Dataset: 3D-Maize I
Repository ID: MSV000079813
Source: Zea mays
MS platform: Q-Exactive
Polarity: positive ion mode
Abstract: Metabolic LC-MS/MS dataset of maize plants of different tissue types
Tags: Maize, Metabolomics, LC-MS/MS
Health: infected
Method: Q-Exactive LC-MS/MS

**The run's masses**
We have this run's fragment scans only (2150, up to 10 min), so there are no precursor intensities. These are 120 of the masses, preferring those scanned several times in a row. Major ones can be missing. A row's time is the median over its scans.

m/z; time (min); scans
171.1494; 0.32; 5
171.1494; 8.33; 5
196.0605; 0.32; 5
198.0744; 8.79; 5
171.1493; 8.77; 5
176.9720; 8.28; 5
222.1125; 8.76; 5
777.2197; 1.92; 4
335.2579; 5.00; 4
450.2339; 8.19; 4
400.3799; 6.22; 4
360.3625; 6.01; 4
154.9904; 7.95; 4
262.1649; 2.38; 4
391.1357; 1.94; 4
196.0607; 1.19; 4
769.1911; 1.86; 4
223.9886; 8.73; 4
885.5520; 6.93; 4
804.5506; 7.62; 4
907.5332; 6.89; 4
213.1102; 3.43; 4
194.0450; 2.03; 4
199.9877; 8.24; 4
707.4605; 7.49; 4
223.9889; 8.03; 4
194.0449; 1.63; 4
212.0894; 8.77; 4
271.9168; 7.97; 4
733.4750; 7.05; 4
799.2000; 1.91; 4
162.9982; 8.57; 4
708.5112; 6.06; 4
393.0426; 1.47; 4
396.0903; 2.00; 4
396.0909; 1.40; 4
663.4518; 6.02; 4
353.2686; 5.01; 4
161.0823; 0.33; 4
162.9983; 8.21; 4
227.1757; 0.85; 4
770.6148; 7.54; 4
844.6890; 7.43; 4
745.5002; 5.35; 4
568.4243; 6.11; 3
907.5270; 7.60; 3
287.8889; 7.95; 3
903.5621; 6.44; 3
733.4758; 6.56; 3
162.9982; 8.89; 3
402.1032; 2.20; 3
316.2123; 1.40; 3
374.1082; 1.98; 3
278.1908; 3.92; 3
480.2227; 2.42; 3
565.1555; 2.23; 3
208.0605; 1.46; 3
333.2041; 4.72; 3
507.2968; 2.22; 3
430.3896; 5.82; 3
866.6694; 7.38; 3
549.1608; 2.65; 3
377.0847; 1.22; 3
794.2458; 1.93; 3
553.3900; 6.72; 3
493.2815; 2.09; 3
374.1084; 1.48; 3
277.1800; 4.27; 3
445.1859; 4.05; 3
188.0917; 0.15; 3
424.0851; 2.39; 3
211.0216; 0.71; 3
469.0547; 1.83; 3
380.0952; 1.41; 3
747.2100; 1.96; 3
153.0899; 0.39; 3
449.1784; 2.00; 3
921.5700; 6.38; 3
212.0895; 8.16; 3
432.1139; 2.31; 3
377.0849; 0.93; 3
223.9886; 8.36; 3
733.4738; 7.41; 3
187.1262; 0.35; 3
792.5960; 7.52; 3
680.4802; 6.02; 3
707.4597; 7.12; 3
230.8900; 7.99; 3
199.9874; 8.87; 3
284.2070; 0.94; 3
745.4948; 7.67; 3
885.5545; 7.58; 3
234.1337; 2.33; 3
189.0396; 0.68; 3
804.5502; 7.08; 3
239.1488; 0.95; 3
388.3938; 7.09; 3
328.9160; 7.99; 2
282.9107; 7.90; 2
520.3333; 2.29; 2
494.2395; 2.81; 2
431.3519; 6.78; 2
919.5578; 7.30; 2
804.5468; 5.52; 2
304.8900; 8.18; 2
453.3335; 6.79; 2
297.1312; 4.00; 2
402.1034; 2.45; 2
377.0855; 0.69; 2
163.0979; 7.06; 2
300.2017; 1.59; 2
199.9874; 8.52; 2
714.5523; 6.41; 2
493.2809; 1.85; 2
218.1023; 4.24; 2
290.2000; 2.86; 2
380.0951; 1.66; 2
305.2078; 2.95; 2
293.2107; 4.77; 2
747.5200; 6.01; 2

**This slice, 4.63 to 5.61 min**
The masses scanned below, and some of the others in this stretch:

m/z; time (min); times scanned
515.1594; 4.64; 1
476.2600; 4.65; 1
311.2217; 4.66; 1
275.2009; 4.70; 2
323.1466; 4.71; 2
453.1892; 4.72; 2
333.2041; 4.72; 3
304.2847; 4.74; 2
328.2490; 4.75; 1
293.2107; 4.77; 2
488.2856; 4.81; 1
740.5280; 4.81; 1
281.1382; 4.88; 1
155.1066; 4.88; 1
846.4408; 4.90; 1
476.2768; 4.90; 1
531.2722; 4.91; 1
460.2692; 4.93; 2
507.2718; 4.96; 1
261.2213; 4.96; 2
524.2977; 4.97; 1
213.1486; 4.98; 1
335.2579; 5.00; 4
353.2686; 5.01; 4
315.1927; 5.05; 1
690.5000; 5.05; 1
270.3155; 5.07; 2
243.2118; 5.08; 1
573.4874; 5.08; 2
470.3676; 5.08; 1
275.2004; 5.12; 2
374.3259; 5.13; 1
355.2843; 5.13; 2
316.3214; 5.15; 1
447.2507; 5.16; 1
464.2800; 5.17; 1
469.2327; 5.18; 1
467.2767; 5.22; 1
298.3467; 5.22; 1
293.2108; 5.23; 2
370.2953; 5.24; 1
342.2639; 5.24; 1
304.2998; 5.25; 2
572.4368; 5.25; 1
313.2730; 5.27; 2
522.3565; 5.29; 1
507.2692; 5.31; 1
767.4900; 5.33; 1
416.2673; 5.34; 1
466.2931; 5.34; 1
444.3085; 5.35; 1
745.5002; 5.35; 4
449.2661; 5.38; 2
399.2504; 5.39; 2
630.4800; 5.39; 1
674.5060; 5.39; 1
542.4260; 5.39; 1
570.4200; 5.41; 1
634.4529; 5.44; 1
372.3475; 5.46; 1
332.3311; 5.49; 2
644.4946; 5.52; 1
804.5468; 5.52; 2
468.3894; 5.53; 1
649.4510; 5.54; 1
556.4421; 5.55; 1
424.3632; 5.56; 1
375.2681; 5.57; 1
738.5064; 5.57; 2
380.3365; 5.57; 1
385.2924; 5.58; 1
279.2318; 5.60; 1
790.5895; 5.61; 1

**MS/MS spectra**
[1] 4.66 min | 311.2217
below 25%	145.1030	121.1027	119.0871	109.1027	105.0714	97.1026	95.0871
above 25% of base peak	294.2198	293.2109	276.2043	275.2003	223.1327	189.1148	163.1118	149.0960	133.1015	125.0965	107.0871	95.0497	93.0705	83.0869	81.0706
The ion is C18H31O4+. Estimated probability 1.00.
Assigned peaks: 81.0706 = C6H9+; 93.0705 = C7H9+; 95.0497 = C6H7O+; 125.0965 = C8H13O+ (C10H18O3 lost); 133.1015 = C10H13+ (C8H18O4 lost); 149.0960 = C10H13O+ (C8H18O3 lost); 163.1118 = C11H15O+ (C7H16O3 lost); 223.1327 = C13H19O3+ (C5H12O lost); 275.2003 = C18H27O2+ (2 H2O lost); 293.2109 = C18H29O3+ (H2O lost); 294.2198 = C18H30O3+•

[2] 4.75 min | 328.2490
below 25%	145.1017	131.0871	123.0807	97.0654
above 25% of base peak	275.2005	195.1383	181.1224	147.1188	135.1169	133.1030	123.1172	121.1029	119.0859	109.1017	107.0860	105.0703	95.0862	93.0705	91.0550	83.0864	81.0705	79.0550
Ion C18H34NO4+, likely [M+NH4]+ of C18H30O4; structure open. Estimated probability 0.98.
Assigned peaks: 79.0550 = C6H7+; 81.0705 = C6H9+; 83.0864 = C6H11+; 91.0550 = C7H7+; 93.0705 = C7H9+; 95.0862 = C7H11+; 97.0654 = C6H9O+; 105.0703 = C8H9+; 107.0860 = C8H11+; 109.1017 = C8H13+; 119.0859 = C9H11+; 123.0807 = C8H11O+; 123.1172 = C9H15+; 135.1169 = C10H15+ (C8H19NO4 lost); 145.1017 = C11H13+; 181.1224 = C11H17O2+ (C7H17NO2 lost); 195.1383 = C12H19O2+ (C6H15NO2 lost); 275.2005 = C18H27O2+ (2 H2O + NH3 lost)

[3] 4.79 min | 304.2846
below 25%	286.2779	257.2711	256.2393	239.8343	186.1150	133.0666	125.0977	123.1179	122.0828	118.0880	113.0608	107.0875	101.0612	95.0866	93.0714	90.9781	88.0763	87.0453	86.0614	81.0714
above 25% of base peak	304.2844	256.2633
The ion is C17H38NO3+. Estimated probability 0.91.
Assigned peaks: 88.0763 = C4H10NO+; 256.2633 = C16H34NO+ (CH4O2 lost); 304.2844 = precursor

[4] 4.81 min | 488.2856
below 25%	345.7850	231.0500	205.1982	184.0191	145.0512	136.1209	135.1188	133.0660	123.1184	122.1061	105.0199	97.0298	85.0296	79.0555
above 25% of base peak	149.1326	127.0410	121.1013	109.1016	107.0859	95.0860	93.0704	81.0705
Ion C24H42NO9+, likely [M+NH4]+ of C24H38O9; structure open. Estimated probability 0.99.
Assigned peaks: 81.0705 = C6H9+; 85.0296 = C4H5O2+; 93.0704 = C7H9+; 95.0860 = C7H11+; 107.0859 = C8H11+; 109.1016 = C8H13+; 121.1013 = C9H13+; 133.0660 = C9H9O+; 149.1326 = C11H17+; 231.0500 = C9H11O7+
Chance of each structure for C24H38O9 [M+NH4]+: CC(C)=CCCC(C)=CCCC(C)=CCOC1OC(COC(=O)CC(=O)O)C(O)C(O)C1O (in silico), p=11%; C=CC(C)(CCC=C(C)CCC=C(C)C)OC1OC(COC(=O)CC(=O)O)C(O)C(O)C1O (in silico), p=4%; none of these, p=85%

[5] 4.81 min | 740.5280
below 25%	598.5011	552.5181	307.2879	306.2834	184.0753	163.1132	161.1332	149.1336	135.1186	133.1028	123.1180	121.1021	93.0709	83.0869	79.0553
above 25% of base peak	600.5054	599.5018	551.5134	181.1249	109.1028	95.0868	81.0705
Small ions: 161.1332 C12H17+, 149.1336 C11H17+, 123.1180 C9H15+, 121.1021 C9H13+, 93.0709 C7H9+, 81.0705 C6H9+, 79.0553 C6H7+. Formula: undetermined. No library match.

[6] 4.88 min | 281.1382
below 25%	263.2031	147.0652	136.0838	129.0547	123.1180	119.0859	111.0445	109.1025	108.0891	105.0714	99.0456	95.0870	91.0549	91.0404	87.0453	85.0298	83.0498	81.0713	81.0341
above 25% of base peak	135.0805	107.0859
The ion is C15H21O5+. Estimated probability 0.99.
Assigned peaks: 81.0341 = C5H5O+; 83.0498 = C5H7O+ (C10H14O4 lost); 107.0859 = C8H11+ (C7H10O5 lost); 111.0445 = C6H7O2+ (C9H14O3 lost); 119.0859 = C9H11+ (C6H10O5 lost); 129.0547 = C6H9O3+ (C9H12O2 lost); 135.0805 = C9H11O+ (C6H10O4 lost); 147.0652 = C6H11O4+ (C9H10O lost)
Chance of each structure for C15H22O6 [M+H-H2O]+: Cc1ccc(C2OC(CO)C(O)C(C(O)CO)O2)cc1C, p=9%; Cc1ccc(C2OCC(O)C(C(O)C(O)CO)O2)c(C)c1, p=5%; none of these, p=86%

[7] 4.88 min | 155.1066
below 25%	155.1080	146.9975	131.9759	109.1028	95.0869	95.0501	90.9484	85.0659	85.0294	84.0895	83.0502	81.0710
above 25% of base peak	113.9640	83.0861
The ion is C9H15O2+. Estimated probability 0.97.
Assigned peaks: 83.0861 = C6H11+ (C3H4O2 lost); 155.1080 = precursor
Chance of each structure for C9H14O2 [M+H]+: [(E)-hex-3-enyl] prop-2-enoate, C=CC(=O)OCCC=CCC, p=21%; none of these, p=79%

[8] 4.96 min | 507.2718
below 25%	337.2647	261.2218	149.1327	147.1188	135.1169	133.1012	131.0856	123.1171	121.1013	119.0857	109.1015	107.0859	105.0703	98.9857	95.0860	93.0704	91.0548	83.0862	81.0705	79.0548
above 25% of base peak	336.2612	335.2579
Likely the lipid LPG 18:3 (C24H43O9P, [M+H]+). Estimated probability 0.74.
Assigned peaks: 79.0548 = C6H7+; 81.0705 = C6H9+; 91.0548 = C7H7+; 93.0704 = C7H9+; 95.0860 = C7H11+; 105.0703 = C8H9+; 107.0859 = C8H11+; 109.1015 = C8H13+; 119.0857 = C9H11+; 121.1013 = C9H13+; 123.1171 = C9H15+; 133.1012 = C10H13+; 135.1169 = C10H15+; 335.2579 = C21H35O3+ (C3H9O6P lost)

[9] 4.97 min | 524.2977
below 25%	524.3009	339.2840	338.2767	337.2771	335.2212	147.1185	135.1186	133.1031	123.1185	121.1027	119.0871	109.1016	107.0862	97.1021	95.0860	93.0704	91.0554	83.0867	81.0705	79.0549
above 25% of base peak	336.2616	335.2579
Appears at about the same time as scan 8, and together they fit one molecule, C24H43O9P, as [M+H]+ there and [M+NH4]+ here. Likely the lipid LPG 18:3 (C24H43O9P, [M+NH4]+). This ion alone may not settle the call. Estimated probability 0.71.
Assigned peaks: 79.0549 = C6H7+; 81.0705 = C6H9+; 93.0704 = C7H9+; 95.0860 = C7H11+; 107.0862 = C8H11+; 109.1016 = C8H13+; 335.2579 = C21H35O3+; 524.3009 = precursor

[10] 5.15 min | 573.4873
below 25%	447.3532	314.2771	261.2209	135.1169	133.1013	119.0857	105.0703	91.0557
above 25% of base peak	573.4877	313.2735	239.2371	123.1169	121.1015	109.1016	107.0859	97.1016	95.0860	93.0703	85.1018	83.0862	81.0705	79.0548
Best ion formula, uncertain: C37H65O4+.
Assigned peaks: 79.0548 = C6H7+; 81.0705 = C6H9+; 83.0862 = C6H11+; 85.1018 = C6H13+; 93.0703 = C7H9+; 95.0860 = C7H11+; 97.1016 = C7H13+; 105.0703 = C8H9+; 107.0859 = C8H11+; 109.1016 = C8H13+; 119.0857 = C9H11+; 121.1015 = C9H13+; 123.1169 = C9H15+; 133.1013 = C10H13+; 135.1169 = C10H15+; 239.2371 = C16H31O+; 261.2209 = C18H29O+; 313.2735 = C19H37O3+; 573.4877 = precursor

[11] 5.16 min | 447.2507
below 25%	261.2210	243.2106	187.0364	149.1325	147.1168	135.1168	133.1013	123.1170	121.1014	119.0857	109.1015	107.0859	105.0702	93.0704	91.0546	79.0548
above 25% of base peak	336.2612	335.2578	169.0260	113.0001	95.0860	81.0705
Ion C22H40O7P+, likely [M+H]+ of C22H39O7P; structure open. Estimated probability 0.98.
Assigned peaks: 79.0548 = C6H7+; 81.0705 = C6H9+; 91.0546 = C7H7+; 93.0704 = C7H9+; 95.0860 = C7H11+; 105.0702 = C8H9+; 107.0859 = C8H11+; 109.1015 = C8H13+; 113.0001 = CH6O4P+; 119.0857 = C9H11+; 121.1014 = C9H13+; 123.1170 = C9H15+; 133.1013 = C10H13+; 135.1168 = C10H15+; 147.1168 = C11H15+; 149.1325 = C11H17+; 169.0260 = C4H10O5P+; 187.0364 = C4H12O6P+; 243.2106 = C18H27+; 261.2210 = C18H29O+ (C4H11O6P lost); 335.2578 = C21H35O3+ (CH5O4P lost)
Chance of each structure for C22H39O7P [M+H]+: CCC=CCC=CCC=CCCCCCCCC(=O)OCC(O)COP(=O)(O)OC (in silico), p=11%; CCC=CCC=CCC=CCCCCCCCC(=O)OC(CO)COP(=O)(O)OC (in silico), p=4%; none of these, p=85%

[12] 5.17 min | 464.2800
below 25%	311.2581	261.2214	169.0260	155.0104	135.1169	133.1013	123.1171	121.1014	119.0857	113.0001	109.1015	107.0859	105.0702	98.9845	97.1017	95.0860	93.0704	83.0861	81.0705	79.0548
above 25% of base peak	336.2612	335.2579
Ion C22H43NO7P+, likely [M+NH4]+ of C22H39O7P; structure open. Estimated probability 0.96.
Assigned peaks: 79.0548 = C6H7+; 81.0705 = C6H9+; 83.0861 = C6H11+; 93.0704 = C7H9+; 95.0860 = C7H11+; 97.1017 = C7H13+; 98.9845 = H4O4P+; 105.0702 = C8H9+; 107.0859 = C8H11+; 109.1015 = C8H13+; 113.0001 = CH6O4P+; 119.0857 = C9H11+; 121.1014 = C9H13+; 123.1171 = C9H15+; 133.1013 = C10H13+; 135.1169 = C10H15+; 155.0104 = C3H8O5P+; 169.0260 = C4H10O5P+; 261.2214 = C18H29O+; 311.2581 = C19H35O3+ (C3H8NO4P lost); 335.2579 = C21H35O3+
Chance of each structure for C22H39O7P [M+NH4]+: CCC=CCC=CCC=CCCCCCCCC(=O)OCC(O)COP(=O)(O)OC (in silico), p=16%; CCC=CCC=CCC=CCCCCCCCC(=O)OC(CO)COP(=O)(O)OC (in silico), p=3%; none of these, p=81%

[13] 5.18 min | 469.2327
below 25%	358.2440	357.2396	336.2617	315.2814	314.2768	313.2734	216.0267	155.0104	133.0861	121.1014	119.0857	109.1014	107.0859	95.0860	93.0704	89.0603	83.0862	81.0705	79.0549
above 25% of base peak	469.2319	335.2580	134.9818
Comes out with scan 11, and together they fit one molecule, C22H39O7P, as [M+H]+ there and [M+Na]+ here. That would make the ion C22H39NaO7P+.
Assigned peaks: 79.0549 = C6H7+; 81.0705 = C6H9+; 89.0603 = C4H9O2+; 93.0704 = C7H9+; 95.0860 = C7H11+; 107.0859 = C8H11+; 109.1014 = C8H13+; 121.1014 = C9H13+; 133.0861 = C6H13O3+; 134.9818 = CH5NaO4P+; 469.2319 = precursor

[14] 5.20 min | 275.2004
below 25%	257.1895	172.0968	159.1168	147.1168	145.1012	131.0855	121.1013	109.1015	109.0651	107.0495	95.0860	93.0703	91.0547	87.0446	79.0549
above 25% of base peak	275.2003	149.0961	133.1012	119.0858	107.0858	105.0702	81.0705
The ion is C18H27O2+. Estimated probability 1.00.
Assigned peaks: 79.0549 = C6H7+ (C12H20O2 lost); 81.0705 = C6H9+ (C12H18O2 lost); 87.0446 = C4H7O2+ (C14H20 lost); 91.0547 = C7H7+ (C11H20O2 lost); 93.0703 = C7H9+ (C11H18O2 lost); 95.0860 = C7H11+ (C11H16O2 lost); 105.0702 = C8H9+ (C10H18O2 lost); 107.0495 = C7H7O+ (C11H20O lost); 107.0858 = C8H11+ (C10H16O2 lost); 109.0651 = C7H9O+ (C11H18O lost); 109.1015 = C8H13+ (C10H14O2 lost); 119.0858 = C9H11+ (C9H16O2 lost); 121.1013 = C9H13+ (C9H14O2 lost); 131.0855 = C10H11+ (C8H16O2 lost); 133.1012 = C10H13+ (C8H14O2 lost); 145.1012 = C11H13+ (C7H14O2 lost); 147.1168 = C11H15+ (C7H12O2 lost); 149.0961 = C10H13O+ (C8H14O lost); 159.1168 = C12H15+ (C6H12O2 lost); 257.1895 = C18H25O+ (H2O lost); 275.2003 = precursor

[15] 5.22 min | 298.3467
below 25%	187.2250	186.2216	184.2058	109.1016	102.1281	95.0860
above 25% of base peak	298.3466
The ion is C20H44N+. Estimated probability 0.97.
Assigned peaks: 102.1281 = C6H16N+ (C14H28 lost); 186.2216 = C12H28N+ (C8H16 lost); 298.3466 = precursor

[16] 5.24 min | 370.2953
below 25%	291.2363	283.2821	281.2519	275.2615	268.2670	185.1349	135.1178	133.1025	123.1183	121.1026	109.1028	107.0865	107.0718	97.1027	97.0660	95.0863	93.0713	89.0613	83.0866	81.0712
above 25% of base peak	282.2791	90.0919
The ion is C21H40NO4+. Estimated probability 0.98.
Assigned peaks: 90.0919 = C4H12NO+; 95.0863 = C7H11+; 282.2791 = C18H36NO+ (C3H4O3 lost)

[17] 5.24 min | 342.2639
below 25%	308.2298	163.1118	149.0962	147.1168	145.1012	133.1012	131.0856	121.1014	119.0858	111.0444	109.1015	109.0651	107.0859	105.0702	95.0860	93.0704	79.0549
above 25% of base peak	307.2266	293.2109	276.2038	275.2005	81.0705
Ion C19H36NO4+, likely [M+NH4]+ of C19H32O4; structure open. Estimated probability 0.95.
Assigned peaks: 79.0549 = C6H7+; 81.0705 = C6H9+; 93.0704 = C7H9+; 95.0860 = C7H11+; 105.0702 = C8H9+; 107.0859 = C8H11+; 109.0651 = C7H9O+; 109.1015 = C8H13+; 111.0444 = C6H7O2+; 119.0858 = C9H11+; 121.1014 = C9H13+; 131.0856 = C10H11+; 133.1012 = C10H13+; 145.1012 = C11H13+; 147.1168 = C11H15+; 149.0962 = C10H13O+; 163.1118 = C11H15O+; 275.2005 = C18H27O2+; 293.2109 = C18H29O3+; 307.2266 = C19H31O3+ (H2O + NH3 lost)

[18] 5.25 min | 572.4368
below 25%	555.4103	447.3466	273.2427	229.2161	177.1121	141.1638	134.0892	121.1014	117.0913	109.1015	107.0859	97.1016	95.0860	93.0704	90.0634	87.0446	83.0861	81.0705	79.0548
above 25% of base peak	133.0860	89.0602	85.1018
Level 3: related to the [M+NH4]+ ion of Polidocanol, CCCCCCCCCCCCOCCOCCOCCOCCOCCOCCOCCOCCOCCO, with -C2H4 (-28.0313 Da). So [M+NH4]+ of C28H58O10. The formula is firmer than the structure.
Assigned peaks: 83.0861 = C6H11+; 85.1018 = C6H13+; 87.0446 = C4H7O2+; 89.0602 = C4H9O2+; 97.1016 = C7H13+; 117.0913 = C6H13O2+; 133.0860 = C6H13O3+; 141.1638 = C10H21+; 177.1121 = C8H17O4+; 229.2161 = C14H29O2+; 273.2427 = C16H33O3+; 555.4103 = C28H59O10+ (NH3 lost)

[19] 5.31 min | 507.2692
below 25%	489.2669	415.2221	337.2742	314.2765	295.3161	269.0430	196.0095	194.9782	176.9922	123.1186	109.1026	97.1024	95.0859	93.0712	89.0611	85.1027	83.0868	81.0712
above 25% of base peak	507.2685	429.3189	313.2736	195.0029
Likely the lipid LPG 16:0 (C22H45O9P, [M+Na]+). Estimated probability 0.89.
Assigned peaks: 95.0859 = C7H11+; 176.9922 = C3H7NaO5P+; 195.0029 = C3H9NaO6P+; 313.2736 = C19H37O3+ (C3H8NaO6P lost); 337.2742 = C21H37O3+; 415.2221 = C19H37NaO6P+ (C3H8O3 lost); 507.2685 = precursor

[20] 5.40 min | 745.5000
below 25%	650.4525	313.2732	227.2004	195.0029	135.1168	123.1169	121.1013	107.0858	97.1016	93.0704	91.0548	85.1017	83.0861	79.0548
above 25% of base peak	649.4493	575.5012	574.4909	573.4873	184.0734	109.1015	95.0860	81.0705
Small ions: 135.1168 C10H15+, 123.1169 C9H15+, 121.1013 C9H13+, 109.1015 C8H13+, 107.0858 C8H11+, 97.1016 C7H13+, 95.0860 C7H11+, 93.0704 C7H9+, 91.0548 C7H7+, 85.1017 C6H13+, 83.0861 C6H11+, 81.0705 C6H9+, 79.0548 C6H7+. Candidate ion formulas, none certain: C42H69N2O9+, score 0.15. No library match.

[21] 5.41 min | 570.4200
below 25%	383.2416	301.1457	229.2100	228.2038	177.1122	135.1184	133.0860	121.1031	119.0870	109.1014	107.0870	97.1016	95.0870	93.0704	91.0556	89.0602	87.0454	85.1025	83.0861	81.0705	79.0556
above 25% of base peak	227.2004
Likely CCCCCCCCCCCC(=O)OCCOCCOCCOCCOCCOCCOCCOCCO or a close isomer (C28H56O10, [M+NH4]+). Estimated probability 0.75.
Assigned peaks: 89.0602 = C4H9O2+; 133.0860 = C6H13O3+; 227.2004 = C14H27O2+

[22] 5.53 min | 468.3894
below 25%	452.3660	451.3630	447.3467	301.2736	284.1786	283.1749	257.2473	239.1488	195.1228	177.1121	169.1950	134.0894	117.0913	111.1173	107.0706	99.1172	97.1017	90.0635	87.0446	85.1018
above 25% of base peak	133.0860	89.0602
Ion C24H54NO7+, likely [M+NH4]+ of C24H50O7; structure open. Estimated probability 0.81.
Assigned peaks: 85.1018 = C6H13+; 257.2473 = C16H33O2+; 283.1749 = C12H27O7+ (C12H27N lost); 451.3630 = C24H51O7+ (NH3 lost)
Chance of each structure for C24H50O7 [M+NH4]+: Hexaethylene glycol monododecyl ether, CCCCCCCCCCCCOCCOCCOCCOCCOCCOCCO, p=38%; CCCCCCCCCCC(C)OCCOCCOCCOCCOCCOCCO (in silico), p=5%; none of these, p=57%

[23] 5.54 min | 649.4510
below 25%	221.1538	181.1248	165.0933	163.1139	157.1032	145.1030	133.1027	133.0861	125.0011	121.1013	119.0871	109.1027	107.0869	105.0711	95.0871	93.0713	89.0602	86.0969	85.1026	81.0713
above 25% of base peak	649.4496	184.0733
Small ions: 121.1013 C9H13+, 89.0602 C4H9O2+, 86.0969 C5H12N+. Formula: undetermined. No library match.

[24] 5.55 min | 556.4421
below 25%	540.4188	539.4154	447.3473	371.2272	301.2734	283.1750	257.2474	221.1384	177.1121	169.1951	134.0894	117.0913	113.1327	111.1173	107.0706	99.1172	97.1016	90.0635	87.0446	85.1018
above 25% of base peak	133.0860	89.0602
[M+NH4]+ of C28H58O9; a weak lead is Octaethylene glycol monododecyl ether, CCCCCCCCCCCCOCCOCCOCCOCCOCCOCCOCCOCCO or something close to it. Estimated probability 0.58. Class: Organooxygen compounds.
Assigned peaks: 85.1018 = C6H13+; 87.0446 = C4H7O2+; 89.0602 = C4H9O2+; 117.0913 = C6H13O2+; 133.0860 = C6H13O3+; 177.1121 = C8H17O4+; 257.2474 = C16H33O2+; 371.2272 = C16H35O9+ (C12H27N lost); 539.4154 = C28H59O9+ (NH3 lost)

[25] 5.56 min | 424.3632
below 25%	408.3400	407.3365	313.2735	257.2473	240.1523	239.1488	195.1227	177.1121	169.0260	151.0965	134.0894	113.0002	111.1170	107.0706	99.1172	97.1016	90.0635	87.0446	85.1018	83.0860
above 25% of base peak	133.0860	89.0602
Likely Laureth-5, CCCCCCCCCCCCOCCOCCOCCOCCOCCO or a close isomer (C22H46O6, [M+NH4]+). Estimated probability 0.81.
Assigned peaks: 85.1018 = C6H13+; 151.0965 = C6H15O4+; 239.1488 = C10H23O6+ (C12H27N lost); 313.2735 = C19H37O3+; 407.3365 = C22H47O6+ (NH3 lost)

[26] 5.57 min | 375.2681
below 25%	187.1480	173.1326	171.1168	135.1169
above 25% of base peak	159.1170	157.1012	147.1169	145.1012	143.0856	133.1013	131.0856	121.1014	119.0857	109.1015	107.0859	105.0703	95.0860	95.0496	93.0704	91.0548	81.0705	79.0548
Best ion formula, uncertain: C27H35O+. Estimated probability 0.74.
Assigned peaks: 79.0548 = C6H7+; 81.0705 = C6H9+; 91.0548 = C7H7+; 93.0704 = C7H9+; 95.0496 = C6H7O+; 95.0860 = C7H11+; 105.0703 = C8H9+; 107.0859 = C8H11+; 109.1015 = C8H13+; 119.0857 = C9H11+; 121.1014 = C9H13+; 131.0856 = C10H11+; 133.1013 = C10H13+; 135.1169 = C10H15+; 143.0856 = C11H11+; 145.1012 = C11H13+; 147.1169 = C11H15+; 157.1012 = C12H13+; 159.1170 = C12H15+; 171.1168 = C13H15+; 173.1326 = C13H17+; 187.1480 = C14H19+ (C13H16O lost)
Chance of each structure: 3-hydroxy-10'-apo-alpha-carotenal, CC(C=CC=O)=CC=CC=C(C)C=CC=C(C)C=CC1C(C)=CC(O)CC1(C)C as [M+H-H2O]+, p=13%; CC(C=CC=O)=CC=CC=C(C)C=CC=C(C)C=CC1C(C)=CC=CC1(C)C as [M+H]+ (in silico), p=9%; none of these, p=78%

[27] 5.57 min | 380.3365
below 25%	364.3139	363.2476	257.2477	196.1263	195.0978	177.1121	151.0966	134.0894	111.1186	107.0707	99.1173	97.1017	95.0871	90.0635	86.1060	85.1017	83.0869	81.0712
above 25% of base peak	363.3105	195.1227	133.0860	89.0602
Likely 3,6,9,12-Tetraoxatetracosan-1-ol, CCCCCCCCCCCCOCCOCCOCCOCCO or a close isomer (C20H42O5, [M+NH4]+). Estimated probability 0.82. Class: Organooxygen compounds.
Assigned peaks: 85.1017 = C6H13+; 107.0707 = C4H11O3+; 151.0966 = C6H15O4+; 195.1227 = C8H19O5+ (C12H27N lost); 363.3105 = C20H43O5+ (NH3 lost)

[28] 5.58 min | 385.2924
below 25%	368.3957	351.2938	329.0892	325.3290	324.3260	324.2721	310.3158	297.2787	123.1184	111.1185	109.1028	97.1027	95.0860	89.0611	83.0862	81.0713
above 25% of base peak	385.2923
Elutes with scan 27, and together they fit one molecule, C20H42O5, as [M+NH4]+ there and [M+Na]+ here. The ion is then C20H42NaO5+.

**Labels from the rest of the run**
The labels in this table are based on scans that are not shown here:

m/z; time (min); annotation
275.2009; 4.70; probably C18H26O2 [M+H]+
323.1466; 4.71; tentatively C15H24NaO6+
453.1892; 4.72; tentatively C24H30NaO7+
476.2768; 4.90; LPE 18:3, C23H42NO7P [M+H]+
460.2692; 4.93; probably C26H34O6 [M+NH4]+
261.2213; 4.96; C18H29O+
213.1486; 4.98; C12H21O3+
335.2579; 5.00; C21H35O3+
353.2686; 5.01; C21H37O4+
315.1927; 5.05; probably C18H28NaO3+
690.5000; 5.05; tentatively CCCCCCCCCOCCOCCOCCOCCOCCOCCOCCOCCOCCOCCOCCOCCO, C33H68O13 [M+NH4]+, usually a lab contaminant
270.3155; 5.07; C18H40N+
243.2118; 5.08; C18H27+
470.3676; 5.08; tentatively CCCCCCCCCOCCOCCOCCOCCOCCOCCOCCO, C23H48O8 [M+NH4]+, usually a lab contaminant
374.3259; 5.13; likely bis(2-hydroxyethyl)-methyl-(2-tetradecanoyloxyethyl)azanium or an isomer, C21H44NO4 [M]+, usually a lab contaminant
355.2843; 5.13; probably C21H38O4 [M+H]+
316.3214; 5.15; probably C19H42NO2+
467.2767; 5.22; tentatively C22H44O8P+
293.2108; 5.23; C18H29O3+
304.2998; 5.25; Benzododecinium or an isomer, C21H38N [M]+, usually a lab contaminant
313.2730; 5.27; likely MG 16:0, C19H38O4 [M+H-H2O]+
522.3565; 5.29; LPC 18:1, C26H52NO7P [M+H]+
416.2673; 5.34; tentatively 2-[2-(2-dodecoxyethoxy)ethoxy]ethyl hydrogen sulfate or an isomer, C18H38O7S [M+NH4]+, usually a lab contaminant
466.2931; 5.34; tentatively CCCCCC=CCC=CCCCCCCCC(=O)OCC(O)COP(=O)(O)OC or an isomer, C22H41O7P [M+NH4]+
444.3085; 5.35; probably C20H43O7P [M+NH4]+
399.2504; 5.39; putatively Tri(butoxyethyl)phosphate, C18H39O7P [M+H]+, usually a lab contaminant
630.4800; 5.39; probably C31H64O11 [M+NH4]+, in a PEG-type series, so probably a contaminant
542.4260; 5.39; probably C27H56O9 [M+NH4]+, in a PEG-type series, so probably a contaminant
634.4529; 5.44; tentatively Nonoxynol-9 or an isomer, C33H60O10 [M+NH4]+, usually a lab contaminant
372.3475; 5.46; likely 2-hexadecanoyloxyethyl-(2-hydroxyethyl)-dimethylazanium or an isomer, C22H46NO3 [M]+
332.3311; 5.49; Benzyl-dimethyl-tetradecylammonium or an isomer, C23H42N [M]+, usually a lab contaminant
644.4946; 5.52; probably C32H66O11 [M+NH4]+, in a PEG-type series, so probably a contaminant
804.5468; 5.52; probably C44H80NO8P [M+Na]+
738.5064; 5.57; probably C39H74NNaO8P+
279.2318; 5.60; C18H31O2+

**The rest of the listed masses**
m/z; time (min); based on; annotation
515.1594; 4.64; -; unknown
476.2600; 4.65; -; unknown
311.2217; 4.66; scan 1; C18H31O4+
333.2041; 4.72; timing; probably [M+Na]+ of the molecule that gives 328.2490 (C18H30O4)
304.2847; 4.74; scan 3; C17H38NO3+
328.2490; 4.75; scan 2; probably C18H30O4 [M+NH4]+
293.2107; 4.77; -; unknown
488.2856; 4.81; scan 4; probably C24H38O9 [M+NH4]+
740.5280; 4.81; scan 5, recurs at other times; unknown (perhaps background, or a peak's tail)
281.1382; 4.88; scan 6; C15H21O5+
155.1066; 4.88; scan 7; C9H15O2+
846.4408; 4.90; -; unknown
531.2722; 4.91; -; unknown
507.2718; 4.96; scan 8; likely LPG 18:3, C24H43O9P [M+H]+
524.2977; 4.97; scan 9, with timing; probably [M+NH4]+ of the molecule that gives 507.2718 (likely LPG 18:3)
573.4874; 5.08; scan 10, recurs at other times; tentatively C37H65O4+ (perhaps background, or a peak's tail)
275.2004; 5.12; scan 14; C18H27O2+
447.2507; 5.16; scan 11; probably C22H39O7P [M+H]+
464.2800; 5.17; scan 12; probably C22H39O7P [M+NH4]+
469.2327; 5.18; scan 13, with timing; probably [M+Na]+ of the molecule that gives 447.2507 (C22H39O7P)
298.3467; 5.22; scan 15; C20H44N+
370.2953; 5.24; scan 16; C21H40NO4+
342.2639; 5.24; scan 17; probably C19H32O4 [M+NH4]+
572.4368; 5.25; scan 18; probably C28H58O10 [M+NH4]+
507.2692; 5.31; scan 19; likely LPG 16:0, C22H45O9P [M+Na]+
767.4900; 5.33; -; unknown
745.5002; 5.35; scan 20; unknown
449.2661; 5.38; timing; probably [M+H]+ of the molecule that gives 466.2931 (tentatively CCCCCC=CCC=CCCCCCCCC(=O)OCC(O)COP(=O)(O)OC or an isomer)
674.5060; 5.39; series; probably a PEG-type polymer or detergent, one of a series with steps of C2H4O
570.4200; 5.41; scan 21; likely CCCCCCCCCCCC(=O)OCCOCCOCCOCCOCCOCCOCCOCCO or an isomer, C28H56O10 [M+NH4]+, usually a lab contaminant
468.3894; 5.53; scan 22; probably C24H50O7 [M+NH4]+, in a PEG-type series, so probably a contaminant
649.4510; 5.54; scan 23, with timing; probably [M+Na]+ of the molecule that gives 644.4946 (C32H66O11), in a PEG-type series, so probably a contaminant
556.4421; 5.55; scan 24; tentatively Octaethylene glycol monododecyl ether or an isomer, C28H58O9 [M+NH4]+, usually a lab contaminant
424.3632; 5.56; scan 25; likely Laureth-5 or an isomer, C22H46O6 [M+NH4]+, usually a lab contaminant
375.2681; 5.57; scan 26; tentatively C27H35O+
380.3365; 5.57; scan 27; likely 3,6,9,12-Tetraoxatetracosan-1-ol or an isomer, C20H42O5 [M+NH4]+, usually a lab contaminant
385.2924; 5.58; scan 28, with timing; probably [M+Na]+ of the molecule that gives 380.3365 (likely 3,6,9,12-Tetraoxatetracosan-1-ol or an isomer), usually a lab contaminant
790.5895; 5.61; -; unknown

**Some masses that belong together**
- At 4.75 min, 2 masses probably come from one molecule, C18H30O4: 328.2490 [M+NH4]+ and 333.2041 [M+Na]+.
- At 4.96 min, 2 masses probably come from one molecule, likely LPG 18:3 (C24H43O9P): 507.2718 [M+H]+ and 524.2977 [M+NH4]+.
- At 5.16 min, 2 masses probably come from one molecule, C22H39O7P: 447.2507 [M+H]+ and 469.2327 [M+Na]+.
- At 5.34 min, 2 masses probably come from one molecule, tentatively CCCCCC=CCC=CCCCCCCCC(=O)OCC(O)COP(=O)(O)OC or an isomer (C22H41O7P): 466.2931 [M+NH4]+ and 449.2661 [M+H]+.
- At 5.52 min, 2 masses probably come from one molecule, C32H66O11, in a PEG-type series, so probably a contaminant: 644.4946 [M+NH4]+ and 649.4510 [M+Na]+.
- At 5.57 min, 2 masses probably come from one molecule, likely 3,6,9,12-Tetraoxatetracosan-1-ol or an isomer (C20H42O5), usually a lab contaminant: 380.3365 [M+NH4]+ and 385.2924 [M+Na]+.